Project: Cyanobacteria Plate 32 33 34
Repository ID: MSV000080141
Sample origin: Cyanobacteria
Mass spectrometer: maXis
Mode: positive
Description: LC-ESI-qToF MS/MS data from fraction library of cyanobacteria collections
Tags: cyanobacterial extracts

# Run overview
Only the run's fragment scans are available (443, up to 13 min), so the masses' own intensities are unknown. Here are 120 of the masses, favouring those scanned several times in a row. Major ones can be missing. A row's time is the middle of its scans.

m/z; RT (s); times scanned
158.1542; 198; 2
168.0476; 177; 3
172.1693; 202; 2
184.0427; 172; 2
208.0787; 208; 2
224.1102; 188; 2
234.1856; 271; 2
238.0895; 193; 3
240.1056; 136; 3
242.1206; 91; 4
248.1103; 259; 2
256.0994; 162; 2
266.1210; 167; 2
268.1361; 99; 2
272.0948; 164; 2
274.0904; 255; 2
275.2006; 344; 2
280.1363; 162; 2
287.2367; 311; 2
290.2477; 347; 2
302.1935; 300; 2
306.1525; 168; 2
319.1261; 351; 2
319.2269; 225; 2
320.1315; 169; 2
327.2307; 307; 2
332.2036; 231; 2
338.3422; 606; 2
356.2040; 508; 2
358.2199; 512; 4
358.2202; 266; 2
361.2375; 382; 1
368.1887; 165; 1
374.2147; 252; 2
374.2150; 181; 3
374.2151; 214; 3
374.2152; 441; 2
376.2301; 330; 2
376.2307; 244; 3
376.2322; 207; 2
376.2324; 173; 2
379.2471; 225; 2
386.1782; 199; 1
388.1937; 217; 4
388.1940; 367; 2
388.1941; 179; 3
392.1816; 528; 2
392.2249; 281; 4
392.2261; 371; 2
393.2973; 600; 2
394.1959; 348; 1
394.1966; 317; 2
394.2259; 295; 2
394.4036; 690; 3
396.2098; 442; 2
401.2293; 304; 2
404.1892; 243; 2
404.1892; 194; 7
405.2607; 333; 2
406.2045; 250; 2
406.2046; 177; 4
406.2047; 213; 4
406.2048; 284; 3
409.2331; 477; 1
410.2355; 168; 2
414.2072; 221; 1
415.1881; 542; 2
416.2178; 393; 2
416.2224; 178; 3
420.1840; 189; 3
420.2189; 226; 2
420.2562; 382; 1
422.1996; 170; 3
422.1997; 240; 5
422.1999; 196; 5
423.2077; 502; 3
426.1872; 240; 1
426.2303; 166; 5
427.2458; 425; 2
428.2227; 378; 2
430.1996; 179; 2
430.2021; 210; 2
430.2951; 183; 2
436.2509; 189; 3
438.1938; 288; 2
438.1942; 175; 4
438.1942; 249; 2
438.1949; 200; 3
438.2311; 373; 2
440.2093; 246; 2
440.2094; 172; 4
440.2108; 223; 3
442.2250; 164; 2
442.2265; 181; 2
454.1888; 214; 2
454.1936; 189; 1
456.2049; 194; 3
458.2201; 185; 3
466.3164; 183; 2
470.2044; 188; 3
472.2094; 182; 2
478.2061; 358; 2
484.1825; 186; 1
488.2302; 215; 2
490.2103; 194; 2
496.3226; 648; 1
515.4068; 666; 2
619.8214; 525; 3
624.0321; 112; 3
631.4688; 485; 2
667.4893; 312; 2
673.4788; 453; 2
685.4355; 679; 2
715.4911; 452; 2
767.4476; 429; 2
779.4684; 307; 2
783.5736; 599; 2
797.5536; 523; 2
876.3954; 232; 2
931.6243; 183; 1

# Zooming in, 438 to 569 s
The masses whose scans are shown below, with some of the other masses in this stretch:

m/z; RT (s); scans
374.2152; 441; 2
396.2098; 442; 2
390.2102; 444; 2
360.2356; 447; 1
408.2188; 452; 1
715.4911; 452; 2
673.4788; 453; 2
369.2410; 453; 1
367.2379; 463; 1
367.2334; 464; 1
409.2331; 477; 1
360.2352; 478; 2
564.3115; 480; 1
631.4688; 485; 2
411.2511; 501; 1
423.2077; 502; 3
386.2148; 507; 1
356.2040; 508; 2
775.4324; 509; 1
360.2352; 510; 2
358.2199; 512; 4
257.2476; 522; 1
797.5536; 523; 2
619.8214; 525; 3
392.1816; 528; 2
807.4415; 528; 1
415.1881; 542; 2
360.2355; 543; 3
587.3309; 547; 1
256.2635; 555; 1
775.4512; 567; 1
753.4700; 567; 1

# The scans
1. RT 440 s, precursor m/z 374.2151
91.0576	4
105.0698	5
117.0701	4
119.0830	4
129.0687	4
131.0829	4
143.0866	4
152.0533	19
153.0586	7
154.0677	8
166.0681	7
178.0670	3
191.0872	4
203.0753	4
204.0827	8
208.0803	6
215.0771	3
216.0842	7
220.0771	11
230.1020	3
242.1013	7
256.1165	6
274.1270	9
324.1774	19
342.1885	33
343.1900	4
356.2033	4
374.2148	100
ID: Ion formula probably C22H32NO2S+.
Assigned peaks: m/z 91.0576 C4H11S+ | m/z 105.0698 C8H9+ | m/z 117.0701 C9H9+ | m/z 129.0687 C10H9+ | m/z 154.0677 C8H12NS+ | m/z 203.0753 C12H13NS+• | m/z 204.0827 C12H14NS+ (C10H18O2 lost) | m/z 208.0803 C11H14NOS+ (C11H18O lost) | m/z 215.0771 C13H13NS+• | m/z 216.0842 C13H14NS+ (C9H18O2 lost) | m/z 242.1013 C15H16NS+ (C7H16O2 lost) | m/z 256.1165 C16H18NS+ (C6H14O2 lost) | m/z 274.1270 C16H20NOS+ (C6H12O lost) | m/z 324.1774 C21H26NS+ | m/z 342.1885 C21H28NOS+ (CH4O lost) | m/z 356.2033 C22H30NOS+ (H2O lost) | m/z 374.2148 precursor

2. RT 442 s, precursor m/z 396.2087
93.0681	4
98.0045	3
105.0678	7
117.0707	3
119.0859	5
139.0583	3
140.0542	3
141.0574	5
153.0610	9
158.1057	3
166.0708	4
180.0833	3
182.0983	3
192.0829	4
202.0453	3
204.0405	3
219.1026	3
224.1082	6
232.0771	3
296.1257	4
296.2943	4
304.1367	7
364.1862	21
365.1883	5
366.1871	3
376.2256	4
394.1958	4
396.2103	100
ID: Fragments with one fitting formula: 119.0859 C9H11+, 117.0707 C9H9+.

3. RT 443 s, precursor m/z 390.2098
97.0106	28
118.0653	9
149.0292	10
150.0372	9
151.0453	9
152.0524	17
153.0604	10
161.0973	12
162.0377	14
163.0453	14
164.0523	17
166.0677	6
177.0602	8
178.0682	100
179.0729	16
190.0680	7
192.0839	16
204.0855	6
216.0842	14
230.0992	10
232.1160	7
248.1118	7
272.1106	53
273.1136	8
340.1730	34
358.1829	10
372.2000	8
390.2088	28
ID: Ion formula probably C22H32NO3S+.
Assigned peaks: m/z 97.0106 C5H5S+ | m/z 118.0653 C8H8N+ | m/z 149.0292 C8H7NS+• | m/z 150.0372 C8H8NS+ | m/z 162.0377 C9H8NS+ | m/z 163.0453 C9H9NS+• | m/z 164.0523 C9H10NS+ | m/z 190.0680 C11H12NS+ | m/z 192.0839 C11H14NS+ (C11H18O3 lost) | m/z 216.0842 C13H14NS+ (C9H18O3 lost) | m/z 230.0992 C14H16NS+ (C8H16O3 lost) | m/z 232.1160 C14H18NS+ (C8H14O3 lost) | m/z 248.1118 C14H18NOS+ (C8H14O2 lost) | m/z 272.1106 C16H18NOS+ (C6H14O2 lost) | m/z 340.1730 C21H26NOS+ | m/z 358.1829 C21H28NO2S+ (CH4O lost) | m/z 372.2000 C22H30NO2S+ (H2O lost) | m/z 390.2088 precursor

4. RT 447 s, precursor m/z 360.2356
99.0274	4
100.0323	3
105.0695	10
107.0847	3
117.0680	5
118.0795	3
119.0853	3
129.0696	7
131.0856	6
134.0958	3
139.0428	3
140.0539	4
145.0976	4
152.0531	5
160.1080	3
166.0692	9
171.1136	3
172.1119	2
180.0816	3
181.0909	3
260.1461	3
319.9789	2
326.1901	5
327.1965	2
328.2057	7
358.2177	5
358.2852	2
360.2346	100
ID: Tentatively Curacin D, C=CCC(CCC=CC=CCCC=CC1CSC(C2CC2C)=N1)OC or a related isomer (C22H33NOS, [M+H]+).
Assigned peaks: m/z 105.0695 C8H9+ | m/z 107.0847 C8H11+ | m/z 119.0853 C9H11+ | m/z 129.0696 C10H9+ | m/z 131.0856 C10H11+ | m/z 134.0958 C9H12N+ | m/z 172.1119 C12H14N+ (C10H20OS lost) | m/z 180.0816 C13H10N+ | m/z 181.0909 C10H15NS+• | m/z 260.1461 C16H22NS+ (C6H12O lost) | m/z 360.2346 precursor
Chance of each structure for C22H33NOS [M+H]+: 16% Curacin D, C=CCC(CCC=CC=CCCC=CC1CSC(C2CC2C)=N1)OC | 6% C=CCC(CCC(C)=CC=CCCC=CC1CSC(C2CC2)=N1)OC | 6% C=CCC(O)CCC(C)=CC=CCCC=CC1CSC(C2CC2C)=N1 | 72% other

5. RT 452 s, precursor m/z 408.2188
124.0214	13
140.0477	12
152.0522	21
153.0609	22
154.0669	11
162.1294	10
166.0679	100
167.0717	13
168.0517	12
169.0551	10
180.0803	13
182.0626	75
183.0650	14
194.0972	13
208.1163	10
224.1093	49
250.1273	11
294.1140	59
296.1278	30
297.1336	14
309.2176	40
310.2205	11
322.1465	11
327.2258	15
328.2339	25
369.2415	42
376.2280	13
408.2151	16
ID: Unknown.

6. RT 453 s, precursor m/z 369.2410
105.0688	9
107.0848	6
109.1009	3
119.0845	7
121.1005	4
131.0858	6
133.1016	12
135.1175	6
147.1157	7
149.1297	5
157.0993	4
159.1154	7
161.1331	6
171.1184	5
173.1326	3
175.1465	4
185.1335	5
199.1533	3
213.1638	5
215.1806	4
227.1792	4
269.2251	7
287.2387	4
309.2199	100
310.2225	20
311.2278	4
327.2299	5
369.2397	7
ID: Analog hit: 6-acetyloxy-7-ethenyl-1,4a,7-trimethyl-3,4,4b,5,6,8,10,10a-octahydro-2H-phenanthrene-1-carboxylic acid | C=CC1(C)CC2=CCC3C(C)(C(=O)O)CCCC3(C)C2CC1OC(C)=O | [M+Na]+ | delta -13.9793 | +H2 -O. So [M+Na]+ of C22H34O3. Treat the relationship as a lead only.
Assigned peaks: m/z 105.0688 C8H9+ | m/z 107.0848 C8H11+ | m/z 109.1009 C8H13+ | m/z 119.0845 C9H11+ | m/z 121.1005 C9H13+ | m/z 131.0858 C10H11+ | m/z 133.1016 C10H13+ | m/z 135.1175 C10H15+ | m/z 147.1157 C11H15+ | m/z 161.1331 C12H17+ | m/z 173.1326 C13H17+ (C9H17NaO3 lost) | m/z 185.1335 C14H17+ (C8H17NaO3 lost) | m/z 227.1792 C17H23+ (C5H11NaO3 lost) | m/z 287.2387 C20H31O+ (C2H3NaO2 lost) | m/z 309.2199 C20H30NaO+ (C2H4O2 lost) | m/z 327.2299 C20H32NaO2+ (C2H2O lost) | m/z 369.2397 precursor

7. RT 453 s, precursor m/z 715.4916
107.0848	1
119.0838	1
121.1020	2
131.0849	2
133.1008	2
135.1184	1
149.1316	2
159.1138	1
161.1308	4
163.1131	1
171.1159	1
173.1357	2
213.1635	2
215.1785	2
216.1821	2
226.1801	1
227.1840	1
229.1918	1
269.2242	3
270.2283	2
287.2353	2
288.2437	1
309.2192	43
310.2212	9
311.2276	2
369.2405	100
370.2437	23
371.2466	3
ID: Appears at about the same time as scan 6, and the two masses fit one molecule, C22H34O3, as [M+Na]+ there and [2M+Na]+ here. That would make the ion C44H68NaO6+.

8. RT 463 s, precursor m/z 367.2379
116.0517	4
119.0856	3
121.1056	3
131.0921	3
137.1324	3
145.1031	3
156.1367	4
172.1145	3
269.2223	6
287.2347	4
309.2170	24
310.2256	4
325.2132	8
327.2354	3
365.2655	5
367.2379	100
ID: Fragments with one fitting formula: 137.1324 C10H17+, 119.0856 C9H11+.

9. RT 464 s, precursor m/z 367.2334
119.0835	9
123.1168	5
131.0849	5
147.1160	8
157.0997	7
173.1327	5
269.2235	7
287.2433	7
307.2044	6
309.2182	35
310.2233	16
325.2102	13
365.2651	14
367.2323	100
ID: Fragments with one fitting formula: 173.1327 C13H17+, 131.0849 C10H11+, 123.1168 C9H15+.

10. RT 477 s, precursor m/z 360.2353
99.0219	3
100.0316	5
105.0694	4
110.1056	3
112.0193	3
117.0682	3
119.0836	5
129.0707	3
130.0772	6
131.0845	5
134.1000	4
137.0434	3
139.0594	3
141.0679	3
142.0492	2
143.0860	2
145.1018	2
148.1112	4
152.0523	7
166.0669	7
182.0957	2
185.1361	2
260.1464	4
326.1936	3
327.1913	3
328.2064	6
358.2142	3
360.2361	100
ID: Ion formula probably C22H34NOS+.
Assigned peaks: m/z 105.0694 C8H9+ | m/z 129.0707 C10H9+ | m/z 130.0772 C10H10+• | m/z 131.0845 C10H11+ | m/z 134.1000 C6H16NS+ | m/z 143.0860 C11H11+ | m/z 145.1018 C11H13+ | m/z 148.1112 C10H14N+ | m/z 182.0957 C13H12N+ | m/z 185.1361 C11H21S+ (C11H13NO lost) | m/z 260.1464 C16H22NS+ (C6H12O lost) | m/z 326.1936 C21H28NS+ | m/z 360.2361 precursor
Chance of each structure for C22H33NOS [M+H]+: 38% Curacin D, C=CCC(CCC=CC=CCCC=CC1CSC(C2CC2C)=N1)OC | 12% C=CCC(CCC(C)=CC=CCCC=CC1CSC(C2CC2)=N1)OC | 50% other

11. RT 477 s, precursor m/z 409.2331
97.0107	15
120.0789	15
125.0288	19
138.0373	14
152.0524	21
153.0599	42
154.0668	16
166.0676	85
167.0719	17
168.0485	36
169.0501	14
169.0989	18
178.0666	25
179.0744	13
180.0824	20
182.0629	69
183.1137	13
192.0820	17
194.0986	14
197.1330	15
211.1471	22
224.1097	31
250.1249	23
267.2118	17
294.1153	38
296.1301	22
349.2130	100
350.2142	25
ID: Losses from the precursor: C2H4O2 to 349.2130.

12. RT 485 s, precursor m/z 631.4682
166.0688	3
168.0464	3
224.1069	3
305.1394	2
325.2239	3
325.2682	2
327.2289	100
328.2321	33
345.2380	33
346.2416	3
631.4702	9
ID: Ion formula probably C40H64NaO4+.
Assigned peaks: m/z 327.2289 C20H32NaO2+ | m/z 345.2380 C20H34NaO3+ | m/z 631.4702 precursor

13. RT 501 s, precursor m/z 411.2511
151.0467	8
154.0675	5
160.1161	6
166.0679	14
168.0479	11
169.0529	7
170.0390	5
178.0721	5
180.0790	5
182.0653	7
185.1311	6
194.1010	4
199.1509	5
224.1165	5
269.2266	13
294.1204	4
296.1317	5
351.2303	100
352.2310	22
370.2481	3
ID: C24H36NaO4+; most likely C24H36O4 as [M+Na]+. No structure assigned.
Assigned peaks: m/z 269.2266 C20H29+ (C4H7NaO4 lost) | m/z 351.2303 C22H32NaO2+ (C2H4O2 lost)

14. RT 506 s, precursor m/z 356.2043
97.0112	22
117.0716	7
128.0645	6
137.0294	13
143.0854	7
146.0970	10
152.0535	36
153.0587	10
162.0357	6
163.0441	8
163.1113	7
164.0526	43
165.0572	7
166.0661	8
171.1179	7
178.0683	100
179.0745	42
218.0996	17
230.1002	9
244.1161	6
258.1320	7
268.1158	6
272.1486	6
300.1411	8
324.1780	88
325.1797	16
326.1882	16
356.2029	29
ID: Ion formula probably C22H30NOS+.
Assigned peaks: m/z 97.0112 C5H5S+ | m/z 137.0294 C7H7NS+• | m/z 143.0854 C11H11+ | m/z 146.0970 C10H12N+ | m/z 163.1113 C11H15O+ (C11H15NS lost) | m/z 164.0526 C9H10NS+ (C13H20O lost) | m/z 171.1179 C13H15+ (C9H15NOS lost) | m/z 218.0996 C13H16NS+ (C9H14O lost) | m/z 230.1002 C14H16NS+ (C8H14O lost) | m/z 244.1161 C15H18NS+ (C7H12O lost) | m/z 258.1320 C16H20NS+ (C6H10O lost) | m/z 268.1158 C17H18NS+ (C5H12O lost) | m/z 300.1411 C18H22NOS+ (C4H8 lost) | m/z 324.1780 C21H26NS+ (CH4O lost) | m/z 356.2029 precursor

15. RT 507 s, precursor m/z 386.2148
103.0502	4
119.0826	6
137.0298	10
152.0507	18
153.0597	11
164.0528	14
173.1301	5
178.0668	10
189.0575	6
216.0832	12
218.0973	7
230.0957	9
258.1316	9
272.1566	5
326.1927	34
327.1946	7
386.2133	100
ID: Ion formula probably C23H32NO2S+.
Assigned peaks: m/z 137.0298 C7H7NS+• | m/z 164.0528 C9H10NS+ | m/z 216.0832 C13H14NS+ (C10H18O2 lost) | m/z 258.1316 C16H20NS+ (C7H12O2 lost) | m/z 272.1566 C21H20+• | m/z 326.1927 C21H28NS+ (C2H4O2 lost) | m/z 386.2133 precursor
Chance of each structure for C23H31NO2S [M+H]+: 35% CC(=O)OC1CCC2C3CC=C4c5sc(C)nc5CCC4(C)C3CCC12C | 65% other

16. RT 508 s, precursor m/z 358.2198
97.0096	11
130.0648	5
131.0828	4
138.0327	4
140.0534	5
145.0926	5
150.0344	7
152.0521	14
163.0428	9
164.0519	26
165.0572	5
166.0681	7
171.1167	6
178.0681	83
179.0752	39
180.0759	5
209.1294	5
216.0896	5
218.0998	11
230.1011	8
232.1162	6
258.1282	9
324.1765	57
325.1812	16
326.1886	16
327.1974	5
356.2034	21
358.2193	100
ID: Ion formula probably C22H32NOS+.
Assigned peaks: m/z 97.0096 C5H5S+ | m/z 130.0648 C9H8N+ | m/z 164.0519 C9H10NS+ (C13H22O lost) | m/z 171.1167 C13H15+ (C9H17NOS lost) | m/z 179.0752 C10H13NS+• | m/z 218.0998 C13H16NS+ (C9H16O lost) | m/z 230.1011 C14H16NS+ (C8H16O lost) | m/z 232.1162 C14H18NS+ (C8H14O lost) | m/z 324.1765 C21H26NS+ | m/z 358.2193 precursor
Chance of each structure for C22H31NOS [M+H]+: 12% C=CCC(CCC=CC=CCCC=Cc1csc(C2CC2C)n1)OC (in silico) | 88% other

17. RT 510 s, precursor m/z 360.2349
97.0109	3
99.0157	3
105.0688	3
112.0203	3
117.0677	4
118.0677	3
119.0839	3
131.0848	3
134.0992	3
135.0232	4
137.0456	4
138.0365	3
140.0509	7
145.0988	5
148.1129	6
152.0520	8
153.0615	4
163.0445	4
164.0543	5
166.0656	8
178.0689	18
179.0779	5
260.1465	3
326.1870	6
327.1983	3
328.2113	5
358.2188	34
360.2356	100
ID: C22H34NOS+; most likely C22H33NOS as [M+H]+. No structure assigned.

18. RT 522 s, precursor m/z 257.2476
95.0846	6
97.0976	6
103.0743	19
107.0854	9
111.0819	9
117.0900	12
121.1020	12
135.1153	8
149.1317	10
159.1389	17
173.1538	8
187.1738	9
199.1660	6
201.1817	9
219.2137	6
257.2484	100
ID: C16H33O2+; most likely C16H32O2 as [M+H]+. No structure assigned.
Assigned peaks: m/z 95.0846 C7H11+ | m/z 103.0743 C5H11O2+ (C11H22 lost) | m/z 107.0854 C8H11+ | m/z 117.0900 C6H13O2+ (C10H20 lost) | m/z 121.1020 C9H13+ | m/z 159.1389 C9H19O2+ (C7H14 lost) | m/z 173.1538 C10H21O2+ (C6H12 lost) | m/z 257.2484 precursor
Chance of each structure for C16H32O2 [M+H]+: 27% Methyl pentadecanoate, CCCCCCCCCCCCCCC(=O)OC | 18% Palmitic acid, CCCCCCCCCCCCCCCC(=O)O | 55% other

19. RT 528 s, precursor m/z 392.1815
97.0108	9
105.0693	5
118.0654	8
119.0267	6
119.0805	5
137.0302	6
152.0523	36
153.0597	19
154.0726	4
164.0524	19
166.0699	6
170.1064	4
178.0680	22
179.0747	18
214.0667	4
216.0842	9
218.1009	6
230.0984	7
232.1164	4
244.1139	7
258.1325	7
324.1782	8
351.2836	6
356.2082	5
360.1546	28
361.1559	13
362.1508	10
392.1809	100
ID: Losses from the precursor: CH4O to 360.1546. Fragments with one fitting formula: 119.0805 C4H11N2O2+, 118.0654 C8H8N+, 105.0693 C8H9+.

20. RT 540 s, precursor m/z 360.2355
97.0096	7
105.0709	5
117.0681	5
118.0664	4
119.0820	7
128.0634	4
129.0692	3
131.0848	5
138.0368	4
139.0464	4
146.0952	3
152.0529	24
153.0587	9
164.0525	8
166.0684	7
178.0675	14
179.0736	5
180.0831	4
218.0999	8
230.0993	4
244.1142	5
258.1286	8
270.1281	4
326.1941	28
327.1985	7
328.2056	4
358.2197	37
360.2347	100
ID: C22H34NOS+; most likely C22H33NOS as [M+H]+. No structure assigned.
Assigned peaks: m/z 97.0096 C5H5S+ | m/z 105.0709 C8H9+ | m/z 129.0692 C10H9+ | m/z 131.0848 C10H11+ | m/z 138.0368 C7H8NS+ | m/z 146.0952 C10H12N+ | m/z 164.0525 C9H10NS+ (C13H24O lost) | m/z 180.0831 C10H14NS+ (C12H20O lost) | m/z 218.0999 C13H16NS+ (C9H18O lost) | m/z 230.0993 C14H16NS+ (C8H18O lost) | m/z 244.1142 C15H18NS+ (C7H16O lost) | m/z 326.1941 C21H28NS+ | m/z 360.2347 precursor
Chance of each structure for C22H33NOS [M+H]+: 15% Curacin D, C=CCC(CCC=CC=CCCC=CC1CSC(C2CC2C)=N1)OC | 5% C=CCC(CCC(C)=CC=CCCC=CC1CSC(C2CC2)=N1)OC | 80% other

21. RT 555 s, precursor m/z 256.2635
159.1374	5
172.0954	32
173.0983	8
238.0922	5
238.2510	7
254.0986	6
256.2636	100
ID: Ion formula probably C16H34NO+.

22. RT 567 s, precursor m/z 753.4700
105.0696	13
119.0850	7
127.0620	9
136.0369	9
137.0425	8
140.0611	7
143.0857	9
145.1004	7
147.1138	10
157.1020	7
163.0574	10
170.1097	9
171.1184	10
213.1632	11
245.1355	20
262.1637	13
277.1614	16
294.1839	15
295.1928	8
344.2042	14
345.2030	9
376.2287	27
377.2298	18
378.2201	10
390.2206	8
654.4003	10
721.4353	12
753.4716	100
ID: Fragments with one fitting formula: 157.1020 C12H13+, 145.1004 C11H13+, 143.0857 C11H11+, 119.0850 C9H11+, 105.0696 C8H9+.

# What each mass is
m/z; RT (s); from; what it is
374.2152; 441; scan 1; tentatively C22H32NO2S+
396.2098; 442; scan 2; unknown
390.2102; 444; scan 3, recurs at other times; tentatively C22H32NO3S+ (perhaps background, or a peak's tail)
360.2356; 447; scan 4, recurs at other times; tentatively Curacin D or an isomer, C22H33NOS [M+H]+ (perhaps background, or a peak's tail)
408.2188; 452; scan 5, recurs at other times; unknown (perhaps background, or a peak's tail)
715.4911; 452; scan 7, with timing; probably [2M+Na]+ of the molecule that gives 369.2410 (C22H34O3)
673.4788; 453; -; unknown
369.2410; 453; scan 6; probably C22H34O3 [M+Na]+
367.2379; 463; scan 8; unknown
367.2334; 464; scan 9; unknown
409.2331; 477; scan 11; unknown
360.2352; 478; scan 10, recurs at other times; tentatively C22H34NOS+ (perhaps background, or a peak's tail)
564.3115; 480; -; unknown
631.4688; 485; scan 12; tentatively C40H64NaO4+
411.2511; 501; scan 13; probably C24H36O4 [M+Na]+
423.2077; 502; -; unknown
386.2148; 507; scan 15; tentatively C23H32NO2S+
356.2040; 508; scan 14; tentatively C22H30NOS+
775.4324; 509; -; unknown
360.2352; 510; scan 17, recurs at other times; probably C22H33NOS [M+H]+ (perhaps background, or a peak's tail)
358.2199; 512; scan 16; tentatively C22H32NOS+
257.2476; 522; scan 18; probably C16H32O2 [M+H]+
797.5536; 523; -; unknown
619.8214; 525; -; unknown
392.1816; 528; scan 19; unknown
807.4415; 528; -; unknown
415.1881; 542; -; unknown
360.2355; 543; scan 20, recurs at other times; probably C22H33NOS [M+H]+ (perhaps background, or a peak's tail)
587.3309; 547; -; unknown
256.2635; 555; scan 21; tentatively C16H34NO+
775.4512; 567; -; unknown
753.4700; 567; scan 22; unknown

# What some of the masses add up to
- At 453 s, 2 masses probably come from one molecule, C22H34O3: 369.2410 [M+Na]+ and 715.4911 [2M+Na]+.